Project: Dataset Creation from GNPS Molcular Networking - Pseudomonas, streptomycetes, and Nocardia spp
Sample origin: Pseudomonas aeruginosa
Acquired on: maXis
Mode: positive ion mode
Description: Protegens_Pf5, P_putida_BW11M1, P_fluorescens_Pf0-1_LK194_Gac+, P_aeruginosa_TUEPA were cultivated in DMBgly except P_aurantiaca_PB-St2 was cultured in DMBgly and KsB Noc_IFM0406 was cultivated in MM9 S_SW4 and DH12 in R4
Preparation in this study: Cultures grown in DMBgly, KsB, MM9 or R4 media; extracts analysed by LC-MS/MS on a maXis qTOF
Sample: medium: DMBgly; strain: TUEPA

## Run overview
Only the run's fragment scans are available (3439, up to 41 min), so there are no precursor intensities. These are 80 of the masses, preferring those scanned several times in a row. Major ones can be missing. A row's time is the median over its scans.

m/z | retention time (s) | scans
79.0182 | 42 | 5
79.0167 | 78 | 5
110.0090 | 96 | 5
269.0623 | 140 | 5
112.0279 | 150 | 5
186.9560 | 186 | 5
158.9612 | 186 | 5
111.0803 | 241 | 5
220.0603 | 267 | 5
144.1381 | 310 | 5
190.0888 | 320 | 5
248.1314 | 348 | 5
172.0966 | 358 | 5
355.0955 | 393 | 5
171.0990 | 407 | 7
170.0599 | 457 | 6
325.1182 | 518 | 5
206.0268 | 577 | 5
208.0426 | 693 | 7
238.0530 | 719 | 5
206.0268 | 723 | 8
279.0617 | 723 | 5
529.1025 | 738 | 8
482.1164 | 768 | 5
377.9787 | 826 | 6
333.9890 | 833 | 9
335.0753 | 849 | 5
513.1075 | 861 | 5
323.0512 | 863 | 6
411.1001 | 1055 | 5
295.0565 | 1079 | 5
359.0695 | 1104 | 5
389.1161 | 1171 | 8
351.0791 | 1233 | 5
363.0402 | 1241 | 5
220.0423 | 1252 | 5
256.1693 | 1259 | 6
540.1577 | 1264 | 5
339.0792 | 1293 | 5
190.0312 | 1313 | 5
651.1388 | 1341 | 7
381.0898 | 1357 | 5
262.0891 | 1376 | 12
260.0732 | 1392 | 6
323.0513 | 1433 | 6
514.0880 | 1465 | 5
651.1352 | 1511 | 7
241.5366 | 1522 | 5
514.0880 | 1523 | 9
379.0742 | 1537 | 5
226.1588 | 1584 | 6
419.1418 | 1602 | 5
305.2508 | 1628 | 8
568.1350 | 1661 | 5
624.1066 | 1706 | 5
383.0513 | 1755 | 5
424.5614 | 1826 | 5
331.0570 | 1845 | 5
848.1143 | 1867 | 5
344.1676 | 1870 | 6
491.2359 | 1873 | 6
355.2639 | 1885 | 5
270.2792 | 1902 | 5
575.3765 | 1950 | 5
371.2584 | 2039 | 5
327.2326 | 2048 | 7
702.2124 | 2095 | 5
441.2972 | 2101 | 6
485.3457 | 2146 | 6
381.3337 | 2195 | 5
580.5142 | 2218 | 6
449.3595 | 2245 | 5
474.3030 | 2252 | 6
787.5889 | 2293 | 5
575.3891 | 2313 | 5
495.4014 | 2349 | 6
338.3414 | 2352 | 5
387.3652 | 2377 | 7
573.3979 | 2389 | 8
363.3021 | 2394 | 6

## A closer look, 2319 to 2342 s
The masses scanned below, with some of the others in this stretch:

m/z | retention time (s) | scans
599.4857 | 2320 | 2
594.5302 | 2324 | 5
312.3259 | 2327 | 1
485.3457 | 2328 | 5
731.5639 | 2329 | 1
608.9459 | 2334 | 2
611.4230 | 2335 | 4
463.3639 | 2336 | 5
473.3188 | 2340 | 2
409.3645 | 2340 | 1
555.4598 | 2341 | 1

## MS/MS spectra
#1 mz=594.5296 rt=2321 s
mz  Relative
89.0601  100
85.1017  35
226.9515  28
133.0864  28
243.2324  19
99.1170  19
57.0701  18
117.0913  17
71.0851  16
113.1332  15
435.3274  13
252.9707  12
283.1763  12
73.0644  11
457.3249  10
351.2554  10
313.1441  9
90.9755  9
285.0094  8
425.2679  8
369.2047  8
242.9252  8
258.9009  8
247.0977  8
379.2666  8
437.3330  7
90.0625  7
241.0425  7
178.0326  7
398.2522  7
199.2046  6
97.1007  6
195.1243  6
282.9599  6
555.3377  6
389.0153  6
Ion C33H72NO7+, likely [M+NH4]+ of C33H68O7; structure open.
Peaks:
m/z 283.1763 C12H27O7+
m/z 243.2324 C15H31O2+
m/z 117.0913 C6H13O2+
m/z 113.1332 C8H17+
m/z 99.1170 C7H15+
m/z 97.1007 C7H13+
m/z 85.1017 C6H13+
m/z 73.0644 C4H9O+
m/z 71.0851 C5H11+
m/z 57.0701 C4H9+
Structure candidates for C33H68O7 [M+NH4]+, most likely first:
CCCCCCCCCCCCCOCCOCCOCCOCCOCCOCCOCCCCCCCC: 20%
CCCCCCCCCCCCCCCCOCCOCCOCCOCCOCCOCCOCCCCC: 15%
CCCCCCCCCCCCCCCOCCOCCOCCOCCOCCOCCOCCCCCC: 4%
not listed: 61%

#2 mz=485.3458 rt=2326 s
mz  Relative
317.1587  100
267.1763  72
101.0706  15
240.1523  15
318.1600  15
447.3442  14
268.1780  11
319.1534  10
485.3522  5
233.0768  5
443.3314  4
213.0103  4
Ion C26H54NaO2S2+, likely [M+Na]+ of C26H54O2S2; structure open.
Peaks:
m/z 317.1587 C14H30NaO2S2+
m/z 267.1763 C14H28NaOS+
Structure candidates for C26H54O2S2 [M+Na]+, most likely first:
CCCCCCCCCCCCS(=O)CCS(=O)CCCCCCCCCCCC (in silico): 16%
not listed: 84%

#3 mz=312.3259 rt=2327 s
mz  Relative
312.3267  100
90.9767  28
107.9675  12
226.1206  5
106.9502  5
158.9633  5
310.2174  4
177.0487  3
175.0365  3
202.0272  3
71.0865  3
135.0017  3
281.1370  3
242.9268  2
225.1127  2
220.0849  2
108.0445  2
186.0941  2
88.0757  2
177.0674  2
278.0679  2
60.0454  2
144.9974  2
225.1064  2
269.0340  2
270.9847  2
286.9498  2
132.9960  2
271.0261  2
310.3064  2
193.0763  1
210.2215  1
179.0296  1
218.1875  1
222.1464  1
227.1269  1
The ion is C20H42NO+. A better scan would help confirm this.

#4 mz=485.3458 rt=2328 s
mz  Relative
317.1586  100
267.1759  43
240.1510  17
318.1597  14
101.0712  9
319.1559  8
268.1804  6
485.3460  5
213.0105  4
Ion C26H54NaO2S2+, likely [M+Na]+ of C26H54O2S2; structure open.
Peaks:
m/z 485.3460 C26H54NaO2S2+ (precursor)
m/z 317.1586 C14H30NaO2S2+
m/z 267.1759 C14H28NaOS+
Structure candidates for C26H54O2S2 [M+Na]+, most likely first:
CCCCCCCCCCCCS(=O)CCS(=O)CCCCCCCCCCCC (in silico): 16%
not listed: 84%

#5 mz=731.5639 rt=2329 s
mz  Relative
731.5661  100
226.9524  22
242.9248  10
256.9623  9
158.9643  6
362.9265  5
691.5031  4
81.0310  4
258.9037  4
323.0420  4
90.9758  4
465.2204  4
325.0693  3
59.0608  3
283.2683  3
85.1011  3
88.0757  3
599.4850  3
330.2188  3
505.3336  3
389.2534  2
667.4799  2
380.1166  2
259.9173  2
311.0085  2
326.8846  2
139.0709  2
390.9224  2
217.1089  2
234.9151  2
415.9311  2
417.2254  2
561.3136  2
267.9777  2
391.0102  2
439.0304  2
Fragments with one fitting formula: 88.0757 C4H10NO+, 85.1011 C6H13+, 59.0608 C2H7N2+.

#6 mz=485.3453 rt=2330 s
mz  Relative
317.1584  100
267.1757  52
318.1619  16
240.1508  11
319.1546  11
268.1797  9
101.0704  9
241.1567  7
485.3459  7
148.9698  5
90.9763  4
Ion C26H54NaO2S2+, likely [M+Na]+ of C26H54O2S2; structure open.
Peaks:
m/z 485.3459 C26H54NaO2S2+ (precursor)
m/z 317.1584 C14H30NaO2S2+
m/z 267.1757 C14H28NaOS+
m/z 148.9698 C2H6NaO2S2+
Structure candidates for C26H54O2S2 [M+Na]+, most likely first:
CCCCCCCCCCCCS(=O)CCS(=O)CCCCCCCCCCCC (in silico): 16%
not listed: 84%

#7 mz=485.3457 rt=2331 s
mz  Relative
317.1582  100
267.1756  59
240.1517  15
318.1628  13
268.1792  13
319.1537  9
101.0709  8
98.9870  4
Best ion formula, uncertain: C26H54NaO2S2+.
Peaks:
m/z 317.1582 C14H30NaO2S2+
m/z 267.1756 C14H28NaOS+
m/z 98.9870 C2H4NaOS+
Structure candidates for C26H54O2S2 [M+Na]+, most likely first:
CCCCCCCCCCCCS(=O)CCS(=O)CCCCCCCCCCCC (in silico): 17%
not listed: 83%

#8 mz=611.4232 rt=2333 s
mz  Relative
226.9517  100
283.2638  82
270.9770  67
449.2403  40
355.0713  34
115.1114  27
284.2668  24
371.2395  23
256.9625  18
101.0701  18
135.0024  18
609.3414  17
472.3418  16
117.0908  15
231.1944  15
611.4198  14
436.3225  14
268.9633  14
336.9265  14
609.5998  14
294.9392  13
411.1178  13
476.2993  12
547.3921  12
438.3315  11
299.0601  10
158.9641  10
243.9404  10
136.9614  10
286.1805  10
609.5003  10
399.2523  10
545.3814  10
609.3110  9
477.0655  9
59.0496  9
Fragments with one fitting formula: 117.0908 C6H13O2+, 59.0496 C3H7O+.

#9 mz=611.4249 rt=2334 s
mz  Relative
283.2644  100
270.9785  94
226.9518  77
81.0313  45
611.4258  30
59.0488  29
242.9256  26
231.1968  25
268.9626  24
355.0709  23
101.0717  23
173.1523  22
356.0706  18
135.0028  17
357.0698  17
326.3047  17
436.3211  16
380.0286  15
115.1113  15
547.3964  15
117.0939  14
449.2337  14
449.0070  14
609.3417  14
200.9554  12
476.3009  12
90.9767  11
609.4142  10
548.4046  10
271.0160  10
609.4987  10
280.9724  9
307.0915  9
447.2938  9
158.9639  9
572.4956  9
Fragments with one fitting formula: 101.0717 C4H9N2O+, 59.0488 C3H7O+.

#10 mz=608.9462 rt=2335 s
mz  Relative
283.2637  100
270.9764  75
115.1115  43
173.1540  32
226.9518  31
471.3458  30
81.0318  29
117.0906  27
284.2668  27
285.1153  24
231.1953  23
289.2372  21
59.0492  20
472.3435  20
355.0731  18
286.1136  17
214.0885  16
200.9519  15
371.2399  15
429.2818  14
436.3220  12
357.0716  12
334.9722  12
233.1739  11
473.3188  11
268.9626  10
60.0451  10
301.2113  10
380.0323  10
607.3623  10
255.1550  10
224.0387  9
Fragments with one fitting formula: 173.1540 C10H21O2+, 115.1115 C7H15O+, 60.0451 C2H6NO+, 59.0492 C3H7O+.

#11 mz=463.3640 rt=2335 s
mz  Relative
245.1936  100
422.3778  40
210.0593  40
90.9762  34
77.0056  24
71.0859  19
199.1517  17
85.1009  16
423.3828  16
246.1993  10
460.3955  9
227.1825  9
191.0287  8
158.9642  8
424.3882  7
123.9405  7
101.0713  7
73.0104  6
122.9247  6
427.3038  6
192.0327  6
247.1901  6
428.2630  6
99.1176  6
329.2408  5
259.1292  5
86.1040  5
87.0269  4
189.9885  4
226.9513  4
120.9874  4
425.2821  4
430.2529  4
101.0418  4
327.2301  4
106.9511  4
Fragments with one fitting formula: 101.0713 C4H9N2O+, 99.1176 C7H15+, 85.1009 C6H13+, 71.0859 C5H11+.

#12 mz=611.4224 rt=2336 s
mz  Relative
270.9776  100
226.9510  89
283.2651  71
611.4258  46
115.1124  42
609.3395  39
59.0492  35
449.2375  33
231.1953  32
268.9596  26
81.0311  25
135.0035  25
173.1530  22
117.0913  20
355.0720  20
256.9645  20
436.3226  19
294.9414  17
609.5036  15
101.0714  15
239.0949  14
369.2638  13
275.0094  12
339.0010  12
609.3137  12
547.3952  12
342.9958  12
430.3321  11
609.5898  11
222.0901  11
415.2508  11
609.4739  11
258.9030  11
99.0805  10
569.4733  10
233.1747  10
Fragments with one fitting formula: 117.0913 C6H13O2+, 115.1124 C7H15O+, 101.0714 C4H9N2O+, 99.0805 C6H11O+, 59.0492 C3H7O+.

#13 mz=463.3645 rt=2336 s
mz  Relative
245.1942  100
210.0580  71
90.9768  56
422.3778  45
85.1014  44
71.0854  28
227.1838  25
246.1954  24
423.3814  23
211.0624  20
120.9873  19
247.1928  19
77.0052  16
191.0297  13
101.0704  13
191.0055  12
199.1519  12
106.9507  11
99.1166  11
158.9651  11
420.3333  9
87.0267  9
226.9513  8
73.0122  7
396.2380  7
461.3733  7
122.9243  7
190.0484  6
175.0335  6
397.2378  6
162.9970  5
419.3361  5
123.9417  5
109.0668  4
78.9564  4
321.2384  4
Fragments with one fitting formula: 101.0704 C4H9N2O+, 99.1166 C7H15+, 85.1014 C6H13+, 71.0854 C5H11+.

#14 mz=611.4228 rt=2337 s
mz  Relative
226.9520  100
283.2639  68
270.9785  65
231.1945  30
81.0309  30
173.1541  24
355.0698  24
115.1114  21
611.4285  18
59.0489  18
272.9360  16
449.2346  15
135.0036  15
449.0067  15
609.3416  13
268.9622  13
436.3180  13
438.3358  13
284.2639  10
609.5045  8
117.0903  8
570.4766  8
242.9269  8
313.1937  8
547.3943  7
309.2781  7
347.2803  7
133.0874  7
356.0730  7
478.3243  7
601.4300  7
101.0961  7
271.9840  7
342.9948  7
Fragments with one fitting formula: 173.1541 C10H21O2+, 101.0961 C6H13O+, 59.0489 C3H7O+.

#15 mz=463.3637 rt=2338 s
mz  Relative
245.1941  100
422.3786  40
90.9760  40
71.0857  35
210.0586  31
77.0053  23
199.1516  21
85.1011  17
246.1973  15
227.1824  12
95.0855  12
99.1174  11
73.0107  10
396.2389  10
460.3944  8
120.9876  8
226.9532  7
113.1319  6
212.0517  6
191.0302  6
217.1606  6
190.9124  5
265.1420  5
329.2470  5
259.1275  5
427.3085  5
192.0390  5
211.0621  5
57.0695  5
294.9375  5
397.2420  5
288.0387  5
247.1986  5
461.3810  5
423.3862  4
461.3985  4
Best ion formula, uncertain: C26H55O2S2+. Another ion of the same compound would help confirm this.
Peaks:
m/z 245.1941 C14H29OS+
m/z 227.1824 C14H27S+
m/z 199.1516 C12H23S+
m/z 113.1319 C8H17+
m/z 99.1174 C7H15+
m/z 95.0855 C7H11+
m/z 85.1011 C6H13+
m/z 77.0053 C2H5OS+
m/z 73.0107 C3H5S+
m/z 71.0857 C5H11+
m/z 57.0695 C4H9+

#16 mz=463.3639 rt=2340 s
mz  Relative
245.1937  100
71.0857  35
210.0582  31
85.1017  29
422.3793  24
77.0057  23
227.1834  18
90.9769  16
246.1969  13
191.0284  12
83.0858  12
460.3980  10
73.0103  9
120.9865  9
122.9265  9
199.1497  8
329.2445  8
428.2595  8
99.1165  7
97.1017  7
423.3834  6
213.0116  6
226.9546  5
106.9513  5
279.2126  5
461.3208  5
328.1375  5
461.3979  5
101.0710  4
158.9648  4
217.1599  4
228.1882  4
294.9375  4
Fragments with one fitting formula: 99.1165 C7H15+, 97.1017 C7H13+, 85.1017 C6H13+, 83.0858 C6H11+, 71.0857 C5H11+.

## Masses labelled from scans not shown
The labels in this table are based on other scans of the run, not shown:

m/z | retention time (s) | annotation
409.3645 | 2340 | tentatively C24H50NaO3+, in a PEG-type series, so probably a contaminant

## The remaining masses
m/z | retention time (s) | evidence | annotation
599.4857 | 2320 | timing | probably [M+Na]+ of the molecule that gives 594.5302 (C33H68O7)
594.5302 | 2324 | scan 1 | probably C33H68O7 [M+NH4]+
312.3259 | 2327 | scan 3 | probably C20H42NO+
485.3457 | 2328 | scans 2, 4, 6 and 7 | probably C26H54O2S2 [M+Na]+
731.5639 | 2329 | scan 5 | no label
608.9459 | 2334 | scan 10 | no label
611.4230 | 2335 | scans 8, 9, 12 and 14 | no label
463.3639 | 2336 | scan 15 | tentatively C26H55O2S2+
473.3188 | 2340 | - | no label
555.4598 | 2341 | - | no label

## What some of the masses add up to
- At 2324 s, 2 masses probably come from one molecule, C33H68O7: 594.5302 [M+NH4]+ and 599.4857 [M+Na]+.